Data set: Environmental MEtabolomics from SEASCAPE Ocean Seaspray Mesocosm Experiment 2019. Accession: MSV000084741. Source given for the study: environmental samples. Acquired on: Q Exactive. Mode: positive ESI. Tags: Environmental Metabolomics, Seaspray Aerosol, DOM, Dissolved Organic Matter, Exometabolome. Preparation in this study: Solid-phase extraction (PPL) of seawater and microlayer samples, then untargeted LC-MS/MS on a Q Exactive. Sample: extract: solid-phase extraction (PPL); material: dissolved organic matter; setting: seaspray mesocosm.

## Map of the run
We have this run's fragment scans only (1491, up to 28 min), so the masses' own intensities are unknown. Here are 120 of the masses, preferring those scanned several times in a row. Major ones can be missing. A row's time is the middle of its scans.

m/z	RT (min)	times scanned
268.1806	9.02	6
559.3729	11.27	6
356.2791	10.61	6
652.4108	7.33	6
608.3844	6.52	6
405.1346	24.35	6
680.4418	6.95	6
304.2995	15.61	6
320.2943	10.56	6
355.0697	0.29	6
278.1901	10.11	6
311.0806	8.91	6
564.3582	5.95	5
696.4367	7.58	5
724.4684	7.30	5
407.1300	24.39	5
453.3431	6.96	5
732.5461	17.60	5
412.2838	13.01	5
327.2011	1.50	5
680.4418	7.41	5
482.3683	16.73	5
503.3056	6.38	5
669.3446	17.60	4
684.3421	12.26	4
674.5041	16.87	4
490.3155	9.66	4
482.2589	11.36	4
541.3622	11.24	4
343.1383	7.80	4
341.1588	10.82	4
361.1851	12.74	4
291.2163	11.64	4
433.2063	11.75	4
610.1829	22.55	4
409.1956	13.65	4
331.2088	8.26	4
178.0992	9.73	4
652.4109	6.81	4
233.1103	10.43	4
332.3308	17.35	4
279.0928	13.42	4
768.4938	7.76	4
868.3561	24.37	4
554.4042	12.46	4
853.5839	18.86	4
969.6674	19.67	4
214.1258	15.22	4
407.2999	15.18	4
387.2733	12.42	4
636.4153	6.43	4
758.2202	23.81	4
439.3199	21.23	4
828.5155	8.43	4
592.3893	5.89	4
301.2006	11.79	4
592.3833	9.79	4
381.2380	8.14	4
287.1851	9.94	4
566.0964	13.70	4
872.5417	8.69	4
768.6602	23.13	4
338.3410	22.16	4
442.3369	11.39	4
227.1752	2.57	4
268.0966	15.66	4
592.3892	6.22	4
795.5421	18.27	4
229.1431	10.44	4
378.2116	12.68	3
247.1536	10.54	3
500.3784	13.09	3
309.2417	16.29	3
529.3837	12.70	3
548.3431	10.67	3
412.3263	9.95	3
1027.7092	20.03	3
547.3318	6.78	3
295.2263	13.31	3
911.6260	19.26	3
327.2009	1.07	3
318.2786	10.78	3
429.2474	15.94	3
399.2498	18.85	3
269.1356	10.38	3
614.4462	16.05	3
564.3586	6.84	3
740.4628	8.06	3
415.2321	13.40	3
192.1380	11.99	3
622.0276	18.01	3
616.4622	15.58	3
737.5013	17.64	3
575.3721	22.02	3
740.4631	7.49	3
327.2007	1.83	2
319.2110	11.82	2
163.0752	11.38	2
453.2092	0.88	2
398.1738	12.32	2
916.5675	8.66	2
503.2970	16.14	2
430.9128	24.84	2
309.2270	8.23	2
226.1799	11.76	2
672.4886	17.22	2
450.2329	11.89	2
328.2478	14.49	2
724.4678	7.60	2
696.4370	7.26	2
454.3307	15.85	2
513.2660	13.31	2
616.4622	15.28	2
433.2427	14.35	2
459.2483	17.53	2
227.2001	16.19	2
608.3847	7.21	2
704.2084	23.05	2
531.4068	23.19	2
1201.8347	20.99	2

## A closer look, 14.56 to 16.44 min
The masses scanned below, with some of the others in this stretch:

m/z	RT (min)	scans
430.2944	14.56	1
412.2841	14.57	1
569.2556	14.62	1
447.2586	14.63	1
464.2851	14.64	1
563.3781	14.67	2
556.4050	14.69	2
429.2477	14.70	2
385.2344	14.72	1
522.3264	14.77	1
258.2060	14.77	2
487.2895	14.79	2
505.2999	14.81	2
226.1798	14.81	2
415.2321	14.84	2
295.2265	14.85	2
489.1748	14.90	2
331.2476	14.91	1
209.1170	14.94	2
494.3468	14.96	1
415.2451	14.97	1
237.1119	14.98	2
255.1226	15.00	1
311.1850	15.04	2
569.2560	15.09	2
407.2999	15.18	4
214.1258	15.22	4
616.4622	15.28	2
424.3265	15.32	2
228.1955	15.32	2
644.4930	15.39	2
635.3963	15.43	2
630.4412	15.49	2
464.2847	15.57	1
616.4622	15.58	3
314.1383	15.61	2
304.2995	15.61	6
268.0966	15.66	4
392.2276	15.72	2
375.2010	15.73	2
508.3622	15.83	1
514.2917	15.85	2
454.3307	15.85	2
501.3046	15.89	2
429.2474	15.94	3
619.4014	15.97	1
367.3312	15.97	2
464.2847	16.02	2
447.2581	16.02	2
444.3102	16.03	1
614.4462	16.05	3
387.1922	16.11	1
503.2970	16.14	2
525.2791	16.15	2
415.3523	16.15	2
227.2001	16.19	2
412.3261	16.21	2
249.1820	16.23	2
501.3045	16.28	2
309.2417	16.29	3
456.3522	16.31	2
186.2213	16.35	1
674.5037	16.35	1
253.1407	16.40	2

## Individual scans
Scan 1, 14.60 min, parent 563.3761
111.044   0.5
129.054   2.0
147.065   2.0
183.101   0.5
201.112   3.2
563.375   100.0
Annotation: [M+Na]+ of C27H56O10, probably PPG (9), CC(O)COC(C)COC(C)COC(C)COC(C)COC(C)COC(C)COC(C)COC(C)CO. This ion alone may not settle the call. (p = 0.83).
Annotated peaks:
- 111.044: C6H7O2+
- 129.054: C6H9O3+
- 147.065: C6H11O4+
- 183.101: C10H15O3+
- 201.112: C10H17O4+
- 563.375: C27H56NaO10+ precursor

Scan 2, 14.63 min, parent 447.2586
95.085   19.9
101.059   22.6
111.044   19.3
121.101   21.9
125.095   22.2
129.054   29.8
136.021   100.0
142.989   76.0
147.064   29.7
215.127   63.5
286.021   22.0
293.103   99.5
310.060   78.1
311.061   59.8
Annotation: Ion formula C22H39O9+; adduct and structure open. This scan alone may not settle the call.

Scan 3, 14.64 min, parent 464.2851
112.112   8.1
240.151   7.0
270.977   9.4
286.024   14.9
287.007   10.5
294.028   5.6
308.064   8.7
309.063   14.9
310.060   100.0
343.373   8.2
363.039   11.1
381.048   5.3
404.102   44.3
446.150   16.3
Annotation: Tentative composition C22H42NO9+. This ion alone may not settle the call. Much of the strong signal is not assigned to this ion.

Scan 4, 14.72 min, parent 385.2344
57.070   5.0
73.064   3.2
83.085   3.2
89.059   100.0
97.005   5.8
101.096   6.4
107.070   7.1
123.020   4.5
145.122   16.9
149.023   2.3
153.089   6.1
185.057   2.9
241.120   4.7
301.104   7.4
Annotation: Fragments with one fitting formula: 145.122 C8H17O2+, 107.070 C4H11O3+, 101.096 C6H13O+, 89.059 C4H9O2+. Formula candidates: C17H38O7P+ 0.36; C22H34NaO4+ 0.10. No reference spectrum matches.

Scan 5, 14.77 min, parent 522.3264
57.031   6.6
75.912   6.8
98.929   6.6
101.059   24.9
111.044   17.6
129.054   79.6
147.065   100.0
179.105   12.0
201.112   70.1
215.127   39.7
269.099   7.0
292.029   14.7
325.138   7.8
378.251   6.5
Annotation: Ion C25H48NO10+, likely [M+NH4]+ of C25H44O10; structure open. (p = 0.89).
Annotated peaks:
- 101.059: C5H9O2+
- 111.044: C6H7O2+
- 129.054: C6H9O3+
- 147.065: C6H11O4+
- 179.105: C11H15O2+
- 201.112: C10H17O4+
- 215.127: C11H19O4+

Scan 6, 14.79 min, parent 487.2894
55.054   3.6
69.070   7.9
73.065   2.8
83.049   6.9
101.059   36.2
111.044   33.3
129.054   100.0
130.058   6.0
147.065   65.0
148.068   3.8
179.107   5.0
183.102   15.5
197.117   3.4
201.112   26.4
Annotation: Elutes with scan 5, and the two masses fit one molecule, C25H44O10, as [M+NH4]+ there and [M+H-H2O]+ here. Going by this scan only: Formula candidates: C25H43O9+ 0.86. Assuming C25H43O9+: assigned ions: 201.112 C10H17O4+, 183.102 C10H15O3+, 179.107 C11H15O2+, 147.065 C6H11O4+, 129.054 C6H9O3+, 111.044 C6H7O2+, 101.059 C5H9O2+, 83.049 C5H7O+, 69.070 C5H9+. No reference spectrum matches.

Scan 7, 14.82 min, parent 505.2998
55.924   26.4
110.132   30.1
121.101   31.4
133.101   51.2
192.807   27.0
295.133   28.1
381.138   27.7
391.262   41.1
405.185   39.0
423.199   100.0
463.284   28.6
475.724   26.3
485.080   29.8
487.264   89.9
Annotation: Tentative composition C25H45O10+. This ion alone may not settle the call.

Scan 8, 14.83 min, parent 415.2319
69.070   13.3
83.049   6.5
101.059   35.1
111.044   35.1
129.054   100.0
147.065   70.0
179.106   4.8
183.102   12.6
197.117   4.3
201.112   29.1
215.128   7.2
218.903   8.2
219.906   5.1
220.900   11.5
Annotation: Ion C21H35O8+, likely [M+H]+ of C21H34O8; structure open. (p = 0.85).
Annotated peaks:
- 69.070: C5H9+
- 83.049: C5H7O+
- 101.059: C5H9O2+
- 111.044: C6H7O2+
- 129.054: C6H9O3+
- 147.065: C6H11O4+
- 179.106: C11H15O2+
- 183.102: C10H15O3+
- 197.117: C11H17O3+
- 201.112: C10H17O4+
- 215.128: C11H19O4+

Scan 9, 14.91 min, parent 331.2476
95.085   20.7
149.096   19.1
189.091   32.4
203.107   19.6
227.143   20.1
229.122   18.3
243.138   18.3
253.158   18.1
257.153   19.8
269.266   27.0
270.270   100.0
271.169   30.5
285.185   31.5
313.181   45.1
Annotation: Tentative composition C18H35O5+. This ion alone may not settle the call.

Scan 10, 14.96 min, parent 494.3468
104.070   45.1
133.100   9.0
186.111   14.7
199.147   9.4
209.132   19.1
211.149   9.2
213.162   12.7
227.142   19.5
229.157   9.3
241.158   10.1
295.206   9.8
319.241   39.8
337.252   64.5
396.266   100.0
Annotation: [M+H]+ of C28H47NO6; a weak lead is CCOC(=O)CNC(=O)CCC(C)C1CCC2C3C(O)CC4CC(O)CCC4(C)C3CC(O)C12C or something close to it. (p = 0.51). Likely class: Steroids and steroid derivatives.
Annotated peaks:
- 104.070: C4H10NO2+
- 133.100: C10H13+
- 186.111: C9H16NO3+
- 199.147: C15H19+
- 209.132: C16H17+
- 213.162: C16H21+
- 227.142: C16H19O+
- 229.157: C16H21O+
- 241.158: C17H21O+
- 396.266: C26H36O3+•
Ranked candidates for C28H47NO6 [M+H]+:
- CCOC(=O)CNC(=O)CCC(C)C1CCC2C3C(O)CC4CC(O)CCC4(C)C3CC(O)C12C (33%)
- CCC(NC(=O)CCC(C)C1CCC2C3C(O)CC4CC(O)CCC4(C)C3CC(O)C12C)C(=O)O (in silico) (3%)
- something else (64%)

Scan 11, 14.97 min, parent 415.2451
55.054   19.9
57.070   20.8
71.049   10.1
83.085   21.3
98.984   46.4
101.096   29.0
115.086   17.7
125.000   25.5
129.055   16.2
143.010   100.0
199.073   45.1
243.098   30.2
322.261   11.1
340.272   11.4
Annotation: Ion C18H40O8P+, likely [M+H]+ of C18H39O8P; structure open. (p = 0.95). Likely class: Organic phosphoric acids and derivatives.
Annotated peaks:
- 55.054: C4H7+
- 57.070: C4H9+
- 71.049: C4H7O+
- 83.085: C6H11+
- 98.984: H4O4P+
- 101.096: C6H13O+
- 125.000: C2H6O4P+
- 129.055: C6H9O3+
- 143.010: C2H8O5P+
- 199.073: C6H16O5P+
- 243.098: C8H20O6P+

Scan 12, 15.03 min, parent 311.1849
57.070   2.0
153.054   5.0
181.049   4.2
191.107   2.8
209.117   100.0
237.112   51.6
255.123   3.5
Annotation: Ion C17H27O5+, likely [M+H]+ of C17H26O5; structure open. (p = 0.83).
Annotated peaks:
- 153.054: C8H9O3+
- 181.049: C9H9O4+
- 209.117: C12H17O3+
- 237.112: C13H17O4+

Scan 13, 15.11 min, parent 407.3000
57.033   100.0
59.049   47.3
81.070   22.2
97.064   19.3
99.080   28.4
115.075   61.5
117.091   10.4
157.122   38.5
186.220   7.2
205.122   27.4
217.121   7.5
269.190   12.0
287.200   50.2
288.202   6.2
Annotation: [M+H]+ of C21H42O7; best candidate, uncertain: C=CCOCC(C)OCC(C)OCC(C)OCC(C)OCC(C)OCC(C)O. (p = 0.52).
Annotated peaks:
- 57.033: C3H5O+
- 59.049: C3H7O+
- 81.070: C6H9+
- 97.064: C6H9O+
- 99.080: C6H11O+
- 115.075: C6H11O2+
- 117.091: C6H13O2+
- 157.122: C9H17O2+
- 205.122: C13H17O2+
Ranked candidates for C21H42O7 [M+H]+:
- C=CCOCC(C)OCC(C)OCC(C)OCC(C)OCC(C)OCC(C)O (52%)
- something else (48%)

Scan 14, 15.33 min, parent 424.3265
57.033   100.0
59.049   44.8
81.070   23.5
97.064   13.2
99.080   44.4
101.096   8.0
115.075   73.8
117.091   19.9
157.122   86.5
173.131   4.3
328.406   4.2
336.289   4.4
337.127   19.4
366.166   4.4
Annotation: [M+NH4]+ of C21H42O7; best candidate, uncertain: C=CCOCC(C)OCC(C)OCC(C)OCC(C)OCC(C)OCC(C)O. (p = 0.61). Likely class: Organooxygen compounds.
Annotated peaks:
- 57.033: C3H5O+
- 59.049: C3H7O+
- 81.070: C6H9+
- 97.064: C6H9O+
- 99.080: C6H11O+
- 101.096: C6H13O+
- 115.075: C6H11O2+
- 117.091: C6H13O2+
- 157.122: C9H17O2+
Ranked candidates for C21H42O7 [M+NH4]+:
- C=CCOCC(C)OCC(C)OCC(C)OCC(C)OCC(C)OCC(C)O (61%)
- C=CCOC(C)COC(C)COC(C)COC(C)COC(C)COC(C)CO (in silico) (3%)
- something else (36%)

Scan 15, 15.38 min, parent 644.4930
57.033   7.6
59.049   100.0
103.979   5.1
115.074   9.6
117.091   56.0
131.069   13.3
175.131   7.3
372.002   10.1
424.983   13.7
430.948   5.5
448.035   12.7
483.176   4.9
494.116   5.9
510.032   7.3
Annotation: Ion C32H70NO11+, likely [M+NH4]+ of C32H66O11; structure open. (p = 0.91). Likely class: Organooxygen compounds. This scan alone may not settle the call.
Annotated peaks:
- 57.033: C3H5O+
- 59.049: C3H7O+
- 115.074: C6H11O2+
- 117.091: C6H13O2+
- 131.069: C6H11O3+
Ranked candidates for C32H66O11 [M+NH4]+:
- CCOC(C)COC(C)COC(C)COC(C)COC(C)COC(C)COC(C)COC(C)COC(C)COC(C)CO (44%)
- something else (56%)

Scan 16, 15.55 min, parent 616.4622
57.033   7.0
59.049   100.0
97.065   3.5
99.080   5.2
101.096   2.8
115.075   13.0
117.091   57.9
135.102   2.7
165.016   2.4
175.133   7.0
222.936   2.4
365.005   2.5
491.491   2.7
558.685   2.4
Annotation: [M+NH4]+ of C30H62O11, probably PPG (10), CC(O)COC(C)COC(C)COC(C)COC(C)COC(C)COC(C)COC(C)COC(C)COC(C)CO. (p = 0.80).
Annotated peaks:
- 57.033: C3H5O+
- 59.049: C3H7O+
- 99.080: C6H11O+
- 115.075: C6H11O2+
- 117.091: C6H13O2+
- 175.133: C9H19O3+
Ranked candidates for C30H62O11 [M+NH4]+:
- PPG (10), CC(O)COC(C)COC(C)COC(C)COC(C)COC(C)COC(C)COC(C)COC(C)COC(C)CO (80%)
- CC(O)COC(C)COC(C)COC(C)COC(C)COCC(C)OCC(C)OCC(C)OCC(C)OCC(C)O (6%)
- something else (14%)

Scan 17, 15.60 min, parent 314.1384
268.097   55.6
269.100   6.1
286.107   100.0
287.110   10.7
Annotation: [M+H]+ of C18H19NO4, probably Coumarin 314, CCOC(=O)c1cc2cc3c4c(c2oc1=O)CCCN4CCC3. (p = 0.86). Likely class: Coumarins and derivatives.
Annotated peaks:
- 268.097: C16H14NO3+
- 286.107: C16H16NO4+
Ranked candidates for C18H19NO4 [M+H]+:
- Coumarin 314, CCOC(=O)c1cc2cc3c4c(c2oc1=O)CCCN4CCC3 (86%)
- something else (14%)

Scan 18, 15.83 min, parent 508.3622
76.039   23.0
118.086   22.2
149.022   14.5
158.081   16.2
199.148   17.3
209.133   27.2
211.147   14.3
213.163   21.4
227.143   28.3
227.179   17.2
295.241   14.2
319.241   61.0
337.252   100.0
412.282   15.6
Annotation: Ion formula C29H50NO6+; adduct and structure open.

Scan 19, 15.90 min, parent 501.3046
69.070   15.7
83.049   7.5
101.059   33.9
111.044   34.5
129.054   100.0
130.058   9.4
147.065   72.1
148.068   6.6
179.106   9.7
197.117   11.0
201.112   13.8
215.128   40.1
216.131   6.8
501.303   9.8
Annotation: Tentative composition C26H45O9+. (p = 0.70).
Annotated peaks:
- 69.070: C5H9+
- 83.049: C5H7O+
- 101.059: C5H9O2+
- 111.044: C6H7O2+
- 129.054: C6H9O3+
- 147.065: C6H11O4+
- 179.106: C11H15O2+
- 197.117: C11H17O3+
- 201.112: C10H17O4+
- 215.128: C11H19O4+
- 501.303: C26H45O9+ precursor

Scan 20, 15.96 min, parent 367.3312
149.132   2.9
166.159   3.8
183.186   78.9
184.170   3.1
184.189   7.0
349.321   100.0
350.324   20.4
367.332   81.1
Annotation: [M+H]+ of C22H42N2O2; best candidate, uncertain: 1,13-diazacyclotetracosane-2,14-dione, O=C1CCCCCCCCCCNC(=O)CCCCCCCCCCN1. (p = 0.56).
Annotated peaks:
- 183.186: C11H23N2+
- 349.321: C22H41N2O+
- 367.332: C22H43N2O2+ precursor
Ranked candidates for C22H42N2O2 [M+H]+:
- 1,13-diazacyclotetracosane-2,14-dione, O=C1CCCCCCCCCCNC(=O)CCCCCCCCCCN1 (56%)
- something else (44%)

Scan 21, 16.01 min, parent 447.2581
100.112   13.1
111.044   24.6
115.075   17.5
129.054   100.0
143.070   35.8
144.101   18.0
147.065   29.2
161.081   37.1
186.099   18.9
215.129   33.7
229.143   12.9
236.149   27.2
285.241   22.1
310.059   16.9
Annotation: Ion C22H39O9+, likely [M+H]+ of C22H38O9; structure open. (p = 0.72).
Annotated peaks:
- 111.044: C6H7O2+
- 115.075: C6H11O2+
- 129.054: C6H9O3+
- 143.070: C7H11O3+
- 147.065: C6H11O4+
- 161.081: C7H13O4+
- 229.143: C12H21O4+
- 285.241: C17H33O3+

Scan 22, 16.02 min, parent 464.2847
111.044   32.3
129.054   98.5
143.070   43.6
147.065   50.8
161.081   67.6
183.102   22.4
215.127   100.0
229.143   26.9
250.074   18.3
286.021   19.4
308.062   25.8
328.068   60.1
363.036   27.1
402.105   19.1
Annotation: Appears at about the same time as scan 21, and the two masses fit one molecule, C22H38O9, as [M+H]+ there and [M+NH4]+ here. The ion is then C22H42NO9+.
Annotated peaks:
- 111.044: C6H7O2+
- 129.054: C6H9O3+
- 143.070: C7H11O3+
- 147.065: C6H11O4+
- 161.081: C7H13O4+
- 183.102: C10H15O3+
- 215.127: C11H19O4+
- 229.143: C12H21O4+

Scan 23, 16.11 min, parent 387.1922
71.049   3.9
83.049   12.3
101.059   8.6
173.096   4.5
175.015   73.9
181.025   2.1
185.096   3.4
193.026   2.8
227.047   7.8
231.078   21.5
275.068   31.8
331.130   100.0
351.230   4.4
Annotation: Mass differences fit C4H8 to 331.130. Fragments with one fitting formula: 101.059 C5H9O2+, 83.049 C5H7O+. Formula candidates: C19H32O6P+ 0.38. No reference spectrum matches.

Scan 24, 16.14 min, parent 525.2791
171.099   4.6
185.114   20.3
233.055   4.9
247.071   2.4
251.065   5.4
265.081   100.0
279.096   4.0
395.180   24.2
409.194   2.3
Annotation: Ion C22H47NaO10P+, likely [M+Na]+ of C22H47O10P; structure open. (p = 0.81).
Annotated peaks:
- 171.099: C7H16NaO3+
- 185.114: C8H18NaO3+
- 233.055: C7H15NaO5P+
- 251.065: C7H17NaO6P+
- 265.081: C8H19NaO6P+
- 395.180: C15H33NaO8P+
Ranked candidates for C22H47O10P [M+Na]+:
- CCCCOCCOCCOP(=O)(OCCOCCOCCC)OCCOCCOCCC (in silico) (19%)
- something else (81%)

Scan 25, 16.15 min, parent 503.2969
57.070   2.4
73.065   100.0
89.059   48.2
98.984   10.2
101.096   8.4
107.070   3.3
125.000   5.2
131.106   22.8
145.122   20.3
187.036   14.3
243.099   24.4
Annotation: Elutes with scan 24, and the two masses fit one molecule, C22H47O10P, as [M+Na]+ there and [M+H]+ here. The ion is then C22H48O10P+.
Annotated peaks:
- 73.065: C4H9O+
- 89.059: C4H9O2+
- 98.984: H4O4P+
- 101.096: C6H13O+
- 125.000: C2H6O4P+
- 131.106: C7H15O2+
- 145.122: C8H17O2+
- 187.036: C4H12O6P+
- 243.099: C8H20O6P+

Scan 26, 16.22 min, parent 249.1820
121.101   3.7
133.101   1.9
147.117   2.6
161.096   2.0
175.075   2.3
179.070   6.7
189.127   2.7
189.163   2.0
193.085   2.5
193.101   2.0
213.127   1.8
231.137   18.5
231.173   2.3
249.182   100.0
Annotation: Ion formula C14H26NaO2+; adduct and structure open. This ion alone may not settle the call.

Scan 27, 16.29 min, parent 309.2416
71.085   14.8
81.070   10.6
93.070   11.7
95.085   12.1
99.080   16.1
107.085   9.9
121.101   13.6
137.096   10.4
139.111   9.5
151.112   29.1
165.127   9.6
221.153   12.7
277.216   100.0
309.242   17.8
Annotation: Probably FA 18:3;O methyl ester, C19H32O3, as [M+H]+. (p = 0.73).
Annotated peaks:
- 71.085: C5H11+
- 81.070: C6H9+
- 93.070: C7H9+
- 95.085: C7H11+
- 99.080: C6H11O+
- 107.085: C8H11+
- 121.101: C9H13+
- 137.096: C9H13O+
- 139.111: C9H15O+
- 151.112: C10H15O+
- 165.127: C11H17O+
- 221.153: C14H21O2+
- 277.216: C18H29O2+
- 309.242: C19H33O3+ precursor

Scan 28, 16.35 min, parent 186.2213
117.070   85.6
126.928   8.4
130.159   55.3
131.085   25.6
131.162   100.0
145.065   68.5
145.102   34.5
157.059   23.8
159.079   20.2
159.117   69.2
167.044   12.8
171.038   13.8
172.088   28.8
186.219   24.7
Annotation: Tentative composition C12H28N+. Much of the strong signal is not assigned to this ion.

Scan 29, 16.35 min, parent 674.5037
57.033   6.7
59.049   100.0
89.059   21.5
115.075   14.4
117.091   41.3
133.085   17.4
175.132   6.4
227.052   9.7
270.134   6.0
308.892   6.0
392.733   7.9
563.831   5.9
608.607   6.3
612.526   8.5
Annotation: [M+NH4]+ of C33H68O12, probably PPG (11), CC(O)COC(C)COC(C)COC(C)COC(C)COC(C)COC(C)COC(C)COC(C)COC(C)COC(C)CO. (p = 0.84).
Annotated peaks:
- 57.033: C3H5O+
- 59.049: C3H7O+
- 89.059: C4H9O2+ from *COC(C)CO
- 115.075: C6H11O2+
- 117.091: C6H13O2+
- 133.085: C6H13O3+
- 175.132: C9H19O3+
Ranked candidates for C33H68O12 [M+NH4]+:
- PPG (11), CC(O)COC(C)COC(C)COC(C)COC(C)COC(C)COC(C)COC(C)COC(C)COC(C)COC(C)CO (84%)
- something else (16%)

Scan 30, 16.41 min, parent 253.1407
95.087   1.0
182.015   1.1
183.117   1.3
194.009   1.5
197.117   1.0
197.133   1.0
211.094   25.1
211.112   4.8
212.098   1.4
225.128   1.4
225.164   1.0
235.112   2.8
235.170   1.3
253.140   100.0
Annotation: Ion C12H22NaO4+, likely [M+Na]+ of C12H22O4; structure open. (p = 0.92). Likely class: Fatty Acyls. This scan alone may not settle the call.
Annotated peaks:
- 197.117: C11H17O3+
- 211.094: C9H16NaO4+
- 253.140: C12H22NaO4+ precursor
Ranked candidates for C12H22O4 [M+Na]+:
- Diisopropyl adipate, CC(C)OC(=O)CCCCC(=O)OC(C)C (36%)
- dipropan-2-yl 3-methylpentanedioate, CC(CC(=O)OC(C)C)CC(=O)OC(C)C (5%)
- dipropan-2-yl 2,3-dimethylbutanedioate, CC(C)OC(=O)C(C)C(C)C(=O)OC(C)C (4%)
- something else (55%)

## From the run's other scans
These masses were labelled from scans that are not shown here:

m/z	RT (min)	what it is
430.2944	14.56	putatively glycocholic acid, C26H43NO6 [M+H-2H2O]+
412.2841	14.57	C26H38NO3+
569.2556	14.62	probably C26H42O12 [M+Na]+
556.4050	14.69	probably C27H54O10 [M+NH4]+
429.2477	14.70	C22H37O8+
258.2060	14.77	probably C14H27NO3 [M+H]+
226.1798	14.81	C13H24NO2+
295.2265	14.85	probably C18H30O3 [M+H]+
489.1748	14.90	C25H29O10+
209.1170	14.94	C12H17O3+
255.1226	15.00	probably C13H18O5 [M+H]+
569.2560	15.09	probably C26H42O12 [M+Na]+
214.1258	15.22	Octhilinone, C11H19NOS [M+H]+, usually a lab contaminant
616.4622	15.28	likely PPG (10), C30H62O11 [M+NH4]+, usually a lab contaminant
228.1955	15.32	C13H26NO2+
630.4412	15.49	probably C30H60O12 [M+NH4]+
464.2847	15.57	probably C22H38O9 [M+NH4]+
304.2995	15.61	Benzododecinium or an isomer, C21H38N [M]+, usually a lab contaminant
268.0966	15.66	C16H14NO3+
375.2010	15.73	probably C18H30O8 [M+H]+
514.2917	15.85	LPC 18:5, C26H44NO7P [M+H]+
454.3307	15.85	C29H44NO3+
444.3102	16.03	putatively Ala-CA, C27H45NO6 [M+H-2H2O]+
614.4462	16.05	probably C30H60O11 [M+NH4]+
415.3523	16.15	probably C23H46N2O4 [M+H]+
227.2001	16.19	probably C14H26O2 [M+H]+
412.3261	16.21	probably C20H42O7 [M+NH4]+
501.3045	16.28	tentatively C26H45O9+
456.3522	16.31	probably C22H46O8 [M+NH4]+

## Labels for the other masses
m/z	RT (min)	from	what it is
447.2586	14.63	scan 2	probably C22H39O9+
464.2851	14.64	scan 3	tentatively C22H42NO9+ (the spectrum may be mixed)
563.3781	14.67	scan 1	likely PPG (9), C27H56O10 [M+Na]+, usually a lab contaminant
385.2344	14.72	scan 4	not assigned
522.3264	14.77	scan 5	probably C25H44O10 [M+NH4]+
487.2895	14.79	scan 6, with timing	probably [M+H-H2O]+ of the molecule that gives 522.3264 (C25H44O10)
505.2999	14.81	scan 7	tentatively C25H45O10+
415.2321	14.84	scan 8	probably C21H34O8 [M+H]+
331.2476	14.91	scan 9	tentatively C18H35O5+
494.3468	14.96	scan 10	tentatively CCOC(=O)CNC(=O)CCC(C)C1CCC2C3C(O)CC4CC(O)CCC4(C)C3CC(O)C12C or an isomer, C28H47NO6 [M+H]+
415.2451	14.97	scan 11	probably C18H39O8P [M+H]+
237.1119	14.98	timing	probably [M+H-H2O]+ of the molecule that gives 255.1226 (C13H18O5)
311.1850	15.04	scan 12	probably C17H26O5 [M+H]+
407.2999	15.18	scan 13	tentatively C=CCOCC(C)OCC(C)OCC(C)OCC(C)OCC(C)OCC(C)O, C21H42O7 [M+H]+, usually a lab contaminant
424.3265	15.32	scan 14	tentatively C=CCOCC(C)OCC(C)OCC(C)OCC(C)OCC(C)OCC(C)O, C21H42O7 [M+NH4]+, usually a lab contaminant
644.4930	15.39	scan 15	probably C32H66O11 [M+NH4]+
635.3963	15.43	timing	probably [M+Na]+ of the molecule that gives 630.4412 (C30H60O12)
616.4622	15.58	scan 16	likely PPG (10), C30H62O11 [M+NH4]+, usually a lab contaminant
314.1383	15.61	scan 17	likely Coumarin 314, C18H19NO4 [M+H]+, usually a lab contaminant
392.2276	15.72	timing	probably [M+NH4]+ of the molecule that gives 375.2010 (C18H30O8)
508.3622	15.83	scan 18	probably C29H50NO6+
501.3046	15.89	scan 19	tentatively C26H45O9+
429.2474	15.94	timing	probably [M+H-H2O]+ of the molecule that gives 447.2581 (C22H38O9)
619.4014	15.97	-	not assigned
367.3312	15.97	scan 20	tentatively 1,13-diazacyclotetracosane-2,14-dione, C22H42N2O2 [M+H]+, usually a lab contaminant
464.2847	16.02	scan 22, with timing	probably [M+NH4]+ of the molecule that gives 447.2581 (C22H38O9)
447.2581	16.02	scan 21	probably C22H38O9 [M+H]+
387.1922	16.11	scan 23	not assigned
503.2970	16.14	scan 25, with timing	probably [M+H]+ of the molecule that gives 525.2791 (C22H47O10P)
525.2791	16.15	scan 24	probably C22H47O10P [M+Na]+
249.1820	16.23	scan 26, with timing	probably [M+Na]+ of the molecule that gives 227.2001 (C14H26O2)
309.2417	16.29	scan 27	likely FA 18:3;O methyl ester, C19H32O3 [M+H]+
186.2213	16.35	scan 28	tentatively C12H28N+ (the spectrum may be mixed)
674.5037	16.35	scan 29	likely PPG (11), C33H68O12 [M+NH4]+, usually a lab contaminant
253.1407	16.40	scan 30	probably C12H22O4 [M+Na]+

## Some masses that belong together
- At 14.77 min, 2 masses probably come from one molecule, C25H44O10: 522.3264 [M+NH4]+ and 487.2895 [M+H-H2O]+.
- At 15.00 min, 2 masses probably come from one molecule, C13H18O5: 255.1226 [M+H]+ and 237.1119 [M+H-H2O]+.
- At 15.49 min, 2 masses probably come from one molecule, C30H60O12: 630.4412 [M+NH4]+ and 635.3963 [M+Na]+.
- At 15.73 min, 2 masses probably come from one molecule, C18H30O8: 375.2010 [M+H]+ and 392.2276 [M+NH4]+.
- At 16.02 min, 3 masses probably come from one molecule, C22H38O9: 447.2581 [M+H]+, 464.2847 [M+NH4]+ and 429.2474 [M+H-H2O]+.
- At 16.15 min, 2 masses probably come from one molecule, C22H47O10P: 525.2791 [M+Na]+ and 503.2970 [M+H]+.
- At 16.19 min, 2 masses probably come from one molecule, C14H26O2: 227.2001 [M+H]+ and 249.1820 [M+Na]+.